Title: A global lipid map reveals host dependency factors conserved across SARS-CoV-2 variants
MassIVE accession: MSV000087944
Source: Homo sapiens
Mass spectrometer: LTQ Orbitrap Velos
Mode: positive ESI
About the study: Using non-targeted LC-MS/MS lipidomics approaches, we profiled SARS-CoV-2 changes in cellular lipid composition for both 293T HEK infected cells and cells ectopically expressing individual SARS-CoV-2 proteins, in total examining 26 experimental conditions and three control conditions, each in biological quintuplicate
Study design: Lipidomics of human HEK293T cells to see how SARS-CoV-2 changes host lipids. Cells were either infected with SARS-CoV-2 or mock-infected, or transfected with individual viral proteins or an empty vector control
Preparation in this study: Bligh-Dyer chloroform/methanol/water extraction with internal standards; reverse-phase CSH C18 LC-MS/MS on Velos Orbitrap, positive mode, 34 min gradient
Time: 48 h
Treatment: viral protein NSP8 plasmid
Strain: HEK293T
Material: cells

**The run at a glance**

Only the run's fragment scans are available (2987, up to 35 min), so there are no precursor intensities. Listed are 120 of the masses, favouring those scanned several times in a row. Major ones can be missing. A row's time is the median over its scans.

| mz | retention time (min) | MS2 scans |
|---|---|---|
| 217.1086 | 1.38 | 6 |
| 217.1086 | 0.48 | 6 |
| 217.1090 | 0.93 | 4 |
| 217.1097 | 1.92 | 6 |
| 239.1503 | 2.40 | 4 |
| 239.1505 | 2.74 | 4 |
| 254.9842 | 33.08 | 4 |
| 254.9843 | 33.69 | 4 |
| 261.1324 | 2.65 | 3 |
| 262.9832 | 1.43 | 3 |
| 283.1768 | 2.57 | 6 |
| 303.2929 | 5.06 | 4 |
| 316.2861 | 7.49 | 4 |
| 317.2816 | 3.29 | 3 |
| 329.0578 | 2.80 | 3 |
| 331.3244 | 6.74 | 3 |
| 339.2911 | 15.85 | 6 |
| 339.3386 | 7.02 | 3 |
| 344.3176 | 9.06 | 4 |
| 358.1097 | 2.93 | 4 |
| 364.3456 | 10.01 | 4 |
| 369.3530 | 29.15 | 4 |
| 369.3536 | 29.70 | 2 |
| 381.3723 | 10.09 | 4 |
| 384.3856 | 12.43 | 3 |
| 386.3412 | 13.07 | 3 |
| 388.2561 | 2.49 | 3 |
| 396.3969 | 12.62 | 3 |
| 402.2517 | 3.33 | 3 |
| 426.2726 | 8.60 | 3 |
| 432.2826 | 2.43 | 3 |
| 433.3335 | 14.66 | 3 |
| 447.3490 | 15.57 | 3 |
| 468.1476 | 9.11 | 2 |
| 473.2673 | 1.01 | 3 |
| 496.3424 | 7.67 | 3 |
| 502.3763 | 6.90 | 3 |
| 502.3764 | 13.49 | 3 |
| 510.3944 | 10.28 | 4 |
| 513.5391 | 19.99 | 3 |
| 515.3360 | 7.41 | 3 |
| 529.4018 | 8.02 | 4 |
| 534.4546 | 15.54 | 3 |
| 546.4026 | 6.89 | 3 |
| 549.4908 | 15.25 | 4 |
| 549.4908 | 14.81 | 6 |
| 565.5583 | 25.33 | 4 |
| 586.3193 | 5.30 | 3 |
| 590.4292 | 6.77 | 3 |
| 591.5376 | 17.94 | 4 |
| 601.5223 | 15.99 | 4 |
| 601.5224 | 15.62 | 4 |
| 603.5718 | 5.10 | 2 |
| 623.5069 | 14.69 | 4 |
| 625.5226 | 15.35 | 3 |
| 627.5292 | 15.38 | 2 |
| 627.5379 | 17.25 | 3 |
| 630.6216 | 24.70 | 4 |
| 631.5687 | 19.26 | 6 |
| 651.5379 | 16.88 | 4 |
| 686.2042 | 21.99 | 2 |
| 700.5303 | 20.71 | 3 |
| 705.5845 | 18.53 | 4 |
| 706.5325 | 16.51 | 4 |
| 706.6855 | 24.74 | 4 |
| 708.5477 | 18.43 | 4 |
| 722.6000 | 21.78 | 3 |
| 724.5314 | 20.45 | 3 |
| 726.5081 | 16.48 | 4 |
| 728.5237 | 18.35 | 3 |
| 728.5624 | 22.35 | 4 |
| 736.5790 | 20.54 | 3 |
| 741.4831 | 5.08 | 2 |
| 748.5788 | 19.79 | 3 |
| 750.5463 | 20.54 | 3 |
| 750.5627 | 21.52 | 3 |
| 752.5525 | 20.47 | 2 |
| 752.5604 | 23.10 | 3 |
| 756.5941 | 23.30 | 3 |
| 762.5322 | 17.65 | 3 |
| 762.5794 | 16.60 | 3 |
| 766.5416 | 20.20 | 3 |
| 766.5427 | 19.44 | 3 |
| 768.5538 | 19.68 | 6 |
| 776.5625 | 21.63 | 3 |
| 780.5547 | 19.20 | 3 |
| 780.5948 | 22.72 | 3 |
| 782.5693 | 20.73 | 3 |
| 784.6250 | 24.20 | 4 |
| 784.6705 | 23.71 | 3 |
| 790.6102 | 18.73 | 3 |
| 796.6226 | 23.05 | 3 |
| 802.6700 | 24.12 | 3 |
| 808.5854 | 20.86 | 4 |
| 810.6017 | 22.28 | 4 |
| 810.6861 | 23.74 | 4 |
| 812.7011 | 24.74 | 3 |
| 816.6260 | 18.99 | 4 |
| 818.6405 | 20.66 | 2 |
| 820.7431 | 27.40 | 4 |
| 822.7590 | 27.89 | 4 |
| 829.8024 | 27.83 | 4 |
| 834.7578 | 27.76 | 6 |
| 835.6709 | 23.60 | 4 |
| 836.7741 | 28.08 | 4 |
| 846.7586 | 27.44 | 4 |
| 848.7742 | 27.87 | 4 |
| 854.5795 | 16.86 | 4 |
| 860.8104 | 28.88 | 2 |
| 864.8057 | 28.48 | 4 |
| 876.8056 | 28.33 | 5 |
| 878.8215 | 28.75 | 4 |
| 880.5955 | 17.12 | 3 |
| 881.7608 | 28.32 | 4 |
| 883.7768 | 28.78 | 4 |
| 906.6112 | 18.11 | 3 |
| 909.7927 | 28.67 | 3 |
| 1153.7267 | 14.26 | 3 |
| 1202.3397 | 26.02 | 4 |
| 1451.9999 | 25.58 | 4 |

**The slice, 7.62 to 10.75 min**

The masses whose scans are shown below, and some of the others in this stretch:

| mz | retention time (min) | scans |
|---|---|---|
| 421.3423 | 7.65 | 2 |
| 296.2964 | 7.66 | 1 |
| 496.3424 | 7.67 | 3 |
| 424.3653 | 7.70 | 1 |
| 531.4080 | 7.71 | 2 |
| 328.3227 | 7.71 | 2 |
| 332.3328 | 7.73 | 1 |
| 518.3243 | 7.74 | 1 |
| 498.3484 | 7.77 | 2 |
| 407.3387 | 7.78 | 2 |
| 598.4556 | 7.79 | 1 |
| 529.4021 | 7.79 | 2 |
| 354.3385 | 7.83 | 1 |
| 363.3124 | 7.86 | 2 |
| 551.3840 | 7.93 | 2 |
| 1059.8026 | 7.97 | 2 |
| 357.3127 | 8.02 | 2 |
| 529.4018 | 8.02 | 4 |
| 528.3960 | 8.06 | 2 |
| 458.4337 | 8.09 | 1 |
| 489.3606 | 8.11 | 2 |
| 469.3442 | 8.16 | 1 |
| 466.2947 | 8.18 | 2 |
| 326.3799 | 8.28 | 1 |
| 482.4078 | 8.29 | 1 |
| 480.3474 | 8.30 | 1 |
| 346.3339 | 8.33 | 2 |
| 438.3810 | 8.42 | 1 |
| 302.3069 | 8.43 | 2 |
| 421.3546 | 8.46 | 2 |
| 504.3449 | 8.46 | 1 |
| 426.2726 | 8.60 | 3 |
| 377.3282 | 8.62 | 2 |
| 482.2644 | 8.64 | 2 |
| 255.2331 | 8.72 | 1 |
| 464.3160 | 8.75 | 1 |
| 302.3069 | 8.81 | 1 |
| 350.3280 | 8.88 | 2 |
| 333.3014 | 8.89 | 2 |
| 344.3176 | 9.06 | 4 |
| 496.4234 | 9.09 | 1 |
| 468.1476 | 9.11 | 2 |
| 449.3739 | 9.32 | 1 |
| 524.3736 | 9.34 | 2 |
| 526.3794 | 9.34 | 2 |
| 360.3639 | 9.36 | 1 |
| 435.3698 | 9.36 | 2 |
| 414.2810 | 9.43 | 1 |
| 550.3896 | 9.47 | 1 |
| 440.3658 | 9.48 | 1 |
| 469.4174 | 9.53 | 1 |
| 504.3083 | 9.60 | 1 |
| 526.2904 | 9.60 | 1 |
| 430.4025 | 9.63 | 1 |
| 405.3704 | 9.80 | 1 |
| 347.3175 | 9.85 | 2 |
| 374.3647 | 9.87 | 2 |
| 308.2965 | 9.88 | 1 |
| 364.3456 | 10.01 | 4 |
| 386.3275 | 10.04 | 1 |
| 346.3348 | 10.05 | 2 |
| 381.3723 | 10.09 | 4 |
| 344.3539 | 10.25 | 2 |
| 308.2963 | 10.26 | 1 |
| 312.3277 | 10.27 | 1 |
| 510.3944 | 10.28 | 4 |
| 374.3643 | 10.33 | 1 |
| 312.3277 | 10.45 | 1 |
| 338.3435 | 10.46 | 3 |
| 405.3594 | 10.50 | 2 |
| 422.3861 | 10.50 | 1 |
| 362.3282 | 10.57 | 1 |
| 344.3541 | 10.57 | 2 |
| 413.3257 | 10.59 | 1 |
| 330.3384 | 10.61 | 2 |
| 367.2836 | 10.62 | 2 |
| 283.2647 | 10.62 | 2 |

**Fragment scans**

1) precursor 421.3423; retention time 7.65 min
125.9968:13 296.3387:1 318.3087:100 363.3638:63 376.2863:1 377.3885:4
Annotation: Tentative composition C23H46N2NaO3+. This scan alone may not settle the call.

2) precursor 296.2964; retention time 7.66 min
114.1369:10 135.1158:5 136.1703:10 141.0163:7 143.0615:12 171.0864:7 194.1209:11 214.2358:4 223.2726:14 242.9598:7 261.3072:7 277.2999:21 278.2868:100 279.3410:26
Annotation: Tentative composition C19H38NO+. (p = 0.85).
Chance of each structure for C19H37NO [M+H]+:
11-butyl-2-pentyl-1-azaspiro[5.5]undecan-10-ol, CCCCCC1CCCC2(CCCC(O)C2CCCC)N1: 0.11
other: 0.89
Peak assignments:
278.2868 = C19H36N+ loss of H2O

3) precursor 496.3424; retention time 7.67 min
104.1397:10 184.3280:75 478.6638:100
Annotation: The ion is C24H51NO7P+. This scan alone may not settle the call. Some main peaks are unassigned, so the spectrum may be mixed.

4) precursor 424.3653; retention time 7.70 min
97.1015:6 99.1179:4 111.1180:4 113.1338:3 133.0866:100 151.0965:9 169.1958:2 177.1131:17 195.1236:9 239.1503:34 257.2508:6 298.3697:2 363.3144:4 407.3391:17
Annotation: Likely Laureth-5, CCCCCCCCCCCCOCCOCCOCCOCCOCCO or a close isomer (C22H46O6, [M+NH4]+). (p = 0.76).
Peak assignments:
97.1015 = C7H13+
99.1179 = C7H15+
151.0965 = C6H15O4+
195.1236 = C8H19O5+
239.1503 = C10H23O6+
407.3391 = C22H47O6+ loss of NH3

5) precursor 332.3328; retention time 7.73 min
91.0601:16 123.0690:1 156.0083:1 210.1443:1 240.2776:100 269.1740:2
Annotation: Tentatively Benzyl-dimethyl-tetradecylammonium, CCCCCCCCCCCCCC[N+](C)(C)Cc1ccccc1 or a related isomer (C23H42N, [M]+). Some main peaks are unassigned, so the spectrum may be mixed.

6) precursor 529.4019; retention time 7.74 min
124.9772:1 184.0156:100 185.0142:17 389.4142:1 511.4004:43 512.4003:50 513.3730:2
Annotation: The ion is C32H53N2O4+. This scan alone may not settle the call. (p = 0.94).
Peak assignments:
512.4003 = C32H52N2O3+•

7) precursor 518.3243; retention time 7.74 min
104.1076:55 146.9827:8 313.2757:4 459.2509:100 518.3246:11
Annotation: Likely the lipid LPC 16:0 (C24H50NO7P, [M+Na]+). (p = 0.73).
Peak assignments:
104.1076 = C5H14NO+
146.9827 = C2H5NaO4P+
313.2757 = C19H37O3+
459.2509 = C21H41NaO7P+ loss of C3H9N
518.3246 = precursor

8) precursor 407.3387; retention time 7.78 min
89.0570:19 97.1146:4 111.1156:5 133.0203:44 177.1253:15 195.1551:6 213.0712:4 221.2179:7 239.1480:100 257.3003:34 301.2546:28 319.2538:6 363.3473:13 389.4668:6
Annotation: Comes out with scan 4, and together they fit one molecule, C22H46O6, as [M+NH4]+ there and [M+H]+ here. So this ion is probably C22H47O6+.

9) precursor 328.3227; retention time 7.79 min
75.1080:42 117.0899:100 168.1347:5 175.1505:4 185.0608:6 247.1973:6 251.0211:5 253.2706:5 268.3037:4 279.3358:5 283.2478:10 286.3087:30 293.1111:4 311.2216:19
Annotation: Tentative composition C20H42NO2+.

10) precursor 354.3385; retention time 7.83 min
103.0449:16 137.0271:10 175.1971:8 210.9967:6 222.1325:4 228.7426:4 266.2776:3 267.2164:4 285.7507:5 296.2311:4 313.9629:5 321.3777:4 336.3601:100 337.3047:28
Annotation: Tentative composition C22H44NO2+. This scan alone may not settle the call. Some main peaks are unassigned, so the spectrum may be mixed.

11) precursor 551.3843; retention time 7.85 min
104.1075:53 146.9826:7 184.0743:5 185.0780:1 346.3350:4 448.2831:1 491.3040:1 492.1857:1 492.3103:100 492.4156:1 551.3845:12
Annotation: Tentative composition C32H52N2NaO4+. Another ion of the same compound would help confirm this. (p = 0.76).
Peak assignments:
104.1075 = C5H14NO+
492.3103 = C29H43NNaO4+ loss of C3H9N
551.3845 = precursor

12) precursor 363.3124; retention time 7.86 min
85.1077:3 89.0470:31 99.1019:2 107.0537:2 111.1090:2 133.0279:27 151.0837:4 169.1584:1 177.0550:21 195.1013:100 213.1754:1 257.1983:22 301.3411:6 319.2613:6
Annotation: The ion is C20H43O5+. This scan alone may not settle the call.

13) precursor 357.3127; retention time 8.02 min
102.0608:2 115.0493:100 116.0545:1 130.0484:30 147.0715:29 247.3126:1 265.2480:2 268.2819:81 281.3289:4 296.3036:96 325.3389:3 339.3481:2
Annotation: The ion is C20H41N2O3+. This scan alone may not settle the call.

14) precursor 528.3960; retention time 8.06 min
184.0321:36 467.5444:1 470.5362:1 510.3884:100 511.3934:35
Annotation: Ranked ion formulas (unconfirmed): C35H50N3O+, score 0.38. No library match.

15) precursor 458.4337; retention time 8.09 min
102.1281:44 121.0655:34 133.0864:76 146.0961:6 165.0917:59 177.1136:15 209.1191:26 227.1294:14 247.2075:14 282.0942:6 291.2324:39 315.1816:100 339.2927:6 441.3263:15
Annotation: By mass alone: 133.0864 C6H13O3+, 121.0655 C8H9O+, 102.1281 C6H16N+. No confident formula. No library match.

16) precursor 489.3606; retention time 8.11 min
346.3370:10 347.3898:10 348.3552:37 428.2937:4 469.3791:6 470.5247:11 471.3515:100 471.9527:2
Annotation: The ion is C30H49O5+. This scan alone may not settle the call.

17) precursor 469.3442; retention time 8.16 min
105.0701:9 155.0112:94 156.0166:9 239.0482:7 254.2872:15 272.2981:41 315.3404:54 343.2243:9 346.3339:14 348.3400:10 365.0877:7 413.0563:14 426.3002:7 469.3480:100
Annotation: By mass alone: 105.0701 C8H9+. No confident formula. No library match.

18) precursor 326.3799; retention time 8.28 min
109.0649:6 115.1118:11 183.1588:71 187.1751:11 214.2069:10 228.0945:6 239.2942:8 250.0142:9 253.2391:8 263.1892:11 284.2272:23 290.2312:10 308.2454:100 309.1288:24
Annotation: Tentative composition C22H48N+. Some main peaks are unassigned, so the spectrum may be mixed.

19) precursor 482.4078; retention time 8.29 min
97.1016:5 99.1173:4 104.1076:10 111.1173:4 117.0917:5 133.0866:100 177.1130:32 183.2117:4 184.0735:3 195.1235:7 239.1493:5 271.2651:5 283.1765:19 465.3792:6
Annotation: Likely formula C25H52O7 ([M+NH4]+, ion C25H56NO7+). (p = 0.86).
Chance of each structure for C25H52O7 [M+NH4]+:
CCCCCCCCCCCCCOCCOCCOCCOCCOCCOCCO: 0.20
CCCCCCCCCCCC(C)OCCOCCOCCOCCOCCOCCO (in silico): 0.08
other: 0.72
Peak assignments:
97.1016 = C7H13+
117.0917 = C6H13O2+
195.1235 = C8H19O5+
239.1493 = C10H23O6+
283.1765 = C12H27O7+

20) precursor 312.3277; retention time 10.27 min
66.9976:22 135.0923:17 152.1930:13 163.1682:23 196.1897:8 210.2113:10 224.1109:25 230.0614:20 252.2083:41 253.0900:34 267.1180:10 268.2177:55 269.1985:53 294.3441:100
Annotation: Tentative composition C20H42NO+. This scan alone may not settle the call. Some main peaks are unassigned, so the spectrum may be mixed.

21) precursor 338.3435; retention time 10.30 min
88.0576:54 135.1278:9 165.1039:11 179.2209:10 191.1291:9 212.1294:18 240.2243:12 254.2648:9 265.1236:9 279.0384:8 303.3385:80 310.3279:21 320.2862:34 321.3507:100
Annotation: Tentative composition C22H44NO+. This scan alone may not settle the call. Some main peaks are unassigned, so the spectrum may be mixed.

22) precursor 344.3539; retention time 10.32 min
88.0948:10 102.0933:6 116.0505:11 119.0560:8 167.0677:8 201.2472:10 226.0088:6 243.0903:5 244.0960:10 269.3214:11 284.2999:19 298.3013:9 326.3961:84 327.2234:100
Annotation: Tentative composition C21H46NO2+. Some main peaks are unassigned, so the spectrum may be mixed.

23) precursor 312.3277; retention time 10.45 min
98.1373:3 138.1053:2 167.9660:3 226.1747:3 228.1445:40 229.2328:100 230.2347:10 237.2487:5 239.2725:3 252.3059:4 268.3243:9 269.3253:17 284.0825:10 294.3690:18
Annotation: Tentative composition C20H42NO+. This scan alone may not settle the call. Some main peaks are unassigned, so the spectrum may be mixed.

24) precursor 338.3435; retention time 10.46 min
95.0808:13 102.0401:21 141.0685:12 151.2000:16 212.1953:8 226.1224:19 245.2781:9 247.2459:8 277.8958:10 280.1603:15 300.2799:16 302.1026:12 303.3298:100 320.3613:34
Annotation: Tentative composition C22H44NO+. This scan alone may not settle the call. Some main peaks are unassigned, so the spectrum may be mixed.

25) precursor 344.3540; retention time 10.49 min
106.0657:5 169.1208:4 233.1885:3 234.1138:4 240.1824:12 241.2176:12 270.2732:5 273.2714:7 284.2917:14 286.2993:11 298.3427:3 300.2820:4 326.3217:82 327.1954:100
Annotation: Tentative composition C21H46NO2+. Some main peaks are unassigned, so the spectrum may be mixed.

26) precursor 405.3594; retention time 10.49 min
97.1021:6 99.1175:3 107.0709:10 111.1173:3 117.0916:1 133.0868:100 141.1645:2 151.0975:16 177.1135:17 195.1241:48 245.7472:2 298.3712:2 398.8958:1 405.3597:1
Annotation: Likely formula C23H48O5 ([M+H]+, ion C23H49O5+). (p = 0.99).
Peak assignments:
97.1021 = C7H13+
107.0709 = C4H11O3+
151.0975 = C6H15O4+
195.1241 = C8H19O5+
405.3597 = precursor

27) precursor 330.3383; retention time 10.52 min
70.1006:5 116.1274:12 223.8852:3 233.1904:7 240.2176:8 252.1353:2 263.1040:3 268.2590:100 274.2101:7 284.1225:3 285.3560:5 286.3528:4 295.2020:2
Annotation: The ion is C20H44NO2+. Some main peaks are unassigned, so the spectrum may be mixed.

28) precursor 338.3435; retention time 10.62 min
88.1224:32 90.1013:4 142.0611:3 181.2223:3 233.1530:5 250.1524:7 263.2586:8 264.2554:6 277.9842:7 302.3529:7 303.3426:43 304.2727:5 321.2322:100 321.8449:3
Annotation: Tentative composition C22H44NO+. This scan alone may not settle the call. Some main peaks are unassigned, so the spectrum may be mixed.

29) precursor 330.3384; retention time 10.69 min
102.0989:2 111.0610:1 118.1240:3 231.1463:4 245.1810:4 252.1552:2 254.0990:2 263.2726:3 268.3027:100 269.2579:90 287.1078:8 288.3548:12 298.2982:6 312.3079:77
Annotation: Tentative composition C20H44NO2+. Some main peaks are unassigned, so the spectrum may be mixed.

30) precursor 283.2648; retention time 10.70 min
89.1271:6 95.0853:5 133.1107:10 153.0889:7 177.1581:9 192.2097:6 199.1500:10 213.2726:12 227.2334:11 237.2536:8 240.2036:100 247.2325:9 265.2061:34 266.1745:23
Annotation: Tentative composition C18H35O2+. Some main peaks are unassigned, so the spectrum may be mixed.

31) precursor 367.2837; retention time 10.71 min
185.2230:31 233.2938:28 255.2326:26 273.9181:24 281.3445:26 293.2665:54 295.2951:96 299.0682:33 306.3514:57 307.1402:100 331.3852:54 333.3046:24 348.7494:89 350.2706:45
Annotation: Tentative composition C20H40NaO4+. Another ion of the same compound would help confirm this. Some main peaks are unassigned, so the spectrum may be mixed.

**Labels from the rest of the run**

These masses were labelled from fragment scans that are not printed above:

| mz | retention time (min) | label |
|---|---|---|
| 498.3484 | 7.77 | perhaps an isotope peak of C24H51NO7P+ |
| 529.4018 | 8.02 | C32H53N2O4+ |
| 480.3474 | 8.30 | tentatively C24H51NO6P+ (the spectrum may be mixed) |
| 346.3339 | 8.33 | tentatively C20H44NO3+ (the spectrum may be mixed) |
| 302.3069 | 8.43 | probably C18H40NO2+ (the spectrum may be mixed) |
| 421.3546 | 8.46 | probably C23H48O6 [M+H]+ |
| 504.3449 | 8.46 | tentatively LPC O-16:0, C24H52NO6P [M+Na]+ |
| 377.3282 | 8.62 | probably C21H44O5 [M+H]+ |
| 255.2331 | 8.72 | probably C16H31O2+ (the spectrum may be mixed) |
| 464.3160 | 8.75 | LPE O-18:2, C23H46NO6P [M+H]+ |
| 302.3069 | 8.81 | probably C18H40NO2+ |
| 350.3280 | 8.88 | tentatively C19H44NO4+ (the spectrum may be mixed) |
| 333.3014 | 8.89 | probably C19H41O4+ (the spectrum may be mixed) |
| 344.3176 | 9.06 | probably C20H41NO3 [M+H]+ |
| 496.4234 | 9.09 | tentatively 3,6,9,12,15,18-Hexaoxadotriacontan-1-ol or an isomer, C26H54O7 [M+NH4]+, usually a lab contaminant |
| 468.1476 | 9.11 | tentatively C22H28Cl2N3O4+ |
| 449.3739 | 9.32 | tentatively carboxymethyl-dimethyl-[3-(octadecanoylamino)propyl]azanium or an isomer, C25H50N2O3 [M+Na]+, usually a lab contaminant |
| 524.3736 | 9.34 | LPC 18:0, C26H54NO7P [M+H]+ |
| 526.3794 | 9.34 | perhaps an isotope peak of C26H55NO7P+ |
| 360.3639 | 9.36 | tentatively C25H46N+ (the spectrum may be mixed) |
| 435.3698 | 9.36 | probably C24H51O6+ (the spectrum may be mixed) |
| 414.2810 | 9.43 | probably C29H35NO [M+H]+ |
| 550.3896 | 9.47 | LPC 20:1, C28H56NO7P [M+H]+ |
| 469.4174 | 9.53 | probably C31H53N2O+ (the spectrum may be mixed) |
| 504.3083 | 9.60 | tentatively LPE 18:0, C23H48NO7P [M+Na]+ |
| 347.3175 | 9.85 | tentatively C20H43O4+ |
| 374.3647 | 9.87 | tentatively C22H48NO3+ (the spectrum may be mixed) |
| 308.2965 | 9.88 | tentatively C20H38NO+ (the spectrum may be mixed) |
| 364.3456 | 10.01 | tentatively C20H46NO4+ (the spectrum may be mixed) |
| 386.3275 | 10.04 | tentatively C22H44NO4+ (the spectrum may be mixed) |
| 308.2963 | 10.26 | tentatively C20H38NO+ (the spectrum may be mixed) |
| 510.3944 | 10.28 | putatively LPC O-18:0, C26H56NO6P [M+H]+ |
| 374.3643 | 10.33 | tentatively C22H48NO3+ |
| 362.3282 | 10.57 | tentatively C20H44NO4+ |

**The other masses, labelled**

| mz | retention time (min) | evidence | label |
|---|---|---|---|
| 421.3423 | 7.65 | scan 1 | tentatively C23H46N2NaO3+ |
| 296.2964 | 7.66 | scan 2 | tentatively C19H38NO+ |
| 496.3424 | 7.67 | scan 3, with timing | probably [M+H]+ of the molecule that gives 518.3243 (likely LPC 16:0) |
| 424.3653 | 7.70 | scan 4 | likely Laureth-5 or an isomer, C22H46O6 [M+NH4]+, usually a lab contaminant |
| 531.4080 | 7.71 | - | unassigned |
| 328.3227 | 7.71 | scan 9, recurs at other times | tentatively C20H42NO2+ (perhaps background, or a peak's tail) |
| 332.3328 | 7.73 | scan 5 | tentatively Benzyl-dimethyl-tetradecylammonium or an isomer, C23H42N [M]+ (the spectrum may be mixed), usually a lab contaminant |
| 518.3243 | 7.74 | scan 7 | likely LPC 16:0, C24H50NO7P [M+Na]+ |
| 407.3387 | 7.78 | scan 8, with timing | probably [M+H]+ of the molecule that gives 424.3653 (likely Laureth-5 or an isomer), usually a lab contaminant |
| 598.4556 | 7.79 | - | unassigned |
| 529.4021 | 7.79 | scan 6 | probably C32H53N2O4+ |
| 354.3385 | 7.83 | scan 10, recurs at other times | tentatively C22H44NO2+ (the spectrum may be mixed) (perhaps background, or a peak's tail) |
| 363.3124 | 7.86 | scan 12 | probably C20H43O5+ |
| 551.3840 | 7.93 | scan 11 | tentatively C32H52N2NaO4+ |
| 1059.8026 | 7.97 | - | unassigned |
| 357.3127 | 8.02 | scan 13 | probably C20H41N2O3+ |
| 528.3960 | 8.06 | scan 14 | unassigned |
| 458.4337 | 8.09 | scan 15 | unassigned |
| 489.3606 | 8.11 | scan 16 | probably C30H49O5+ |
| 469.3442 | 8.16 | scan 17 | unassigned |
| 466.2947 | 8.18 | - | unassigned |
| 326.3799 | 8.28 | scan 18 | tentatively C22H48N+ (the spectrum may be mixed) |
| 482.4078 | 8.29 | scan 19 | probably C25H52O7 [M+NH4]+ |
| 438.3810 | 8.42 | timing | probably [M+NH4]+ of the molecule that gives 421.3546 (C23H48O6) |
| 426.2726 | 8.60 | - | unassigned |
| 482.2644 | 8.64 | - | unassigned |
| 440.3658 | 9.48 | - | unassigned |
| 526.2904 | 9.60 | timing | probably [M+2Na-H]+ of the molecule that gives 504.3083 (tentatively LPE 18:0) |
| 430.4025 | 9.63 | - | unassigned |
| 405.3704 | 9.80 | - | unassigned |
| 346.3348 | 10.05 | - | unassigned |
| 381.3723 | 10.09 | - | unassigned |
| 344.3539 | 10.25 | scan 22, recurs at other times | tentatively C21H46NO2+ (the spectrum may be mixed) (perhaps background, or a peak's tail) |
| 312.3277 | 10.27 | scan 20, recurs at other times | tentatively C20H42NO+ (the spectrum may be mixed) (perhaps background, or a peak's tail) |
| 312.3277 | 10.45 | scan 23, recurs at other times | tentatively C20H42NO+ (the spectrum may be mixed) (perhaps background, or a peak's tail) |
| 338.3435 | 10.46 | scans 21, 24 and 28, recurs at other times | tentatively C22H44NO+ (the spectrum may be mixed) (perhaps background, or a peak's tail) |
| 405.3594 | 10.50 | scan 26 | probably C23H48O5 [M+H]+ |
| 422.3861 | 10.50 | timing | probably [M+NH4]+ of the molecule that gives 405.3594 (C23H48O5) |
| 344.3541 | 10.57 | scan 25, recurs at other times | tentatively C21H46NO2+ (the spectrum may be mixed) (perhaps background, or a peak's tail) |
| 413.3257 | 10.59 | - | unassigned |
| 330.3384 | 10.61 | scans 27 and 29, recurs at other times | probably C20H44NO2+ (the spectrum may be mixed) (perhaps background, or a peak's tail) |
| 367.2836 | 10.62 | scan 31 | tentatively C20H40NaO4+ (the spectrum may be mixed) |
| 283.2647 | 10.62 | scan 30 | tentatively C18H35O2+ (the spectrum may be mixed) |

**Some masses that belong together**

- At 7.70 min, 2 masses probably come from one molecule, likely Laureth-5 or an isomer (C22H46O6), usually a lab contaminant: 424.3653 [M+NH4]+ and 407.3387 [M+H]+.
- At 7.74 min, 2 masses probably come from one molecule, likely LPC 16:0 (C24H50NO7P): 518.3243 [M+Na]+ and 496.3424 [M+H]+.
- At 8.46 min, 2 masses probably come from one molecule, C23H48O6: 421.3546 [M+H]+ and 438.3810 [M+NH4]+.
- At 9.60 min, 2 masses probably come from one molecule, tentatively LPE 18:0 (C23H48NO7P): 504.3083 [M+Na]+ and 526.2904 [M+2Na-H]+.
- At 10.50 min, 2 masses probably come from one molecule, C23H48O5: 405.3594 [M+H]+ and 422.3861 [M+NH4]+.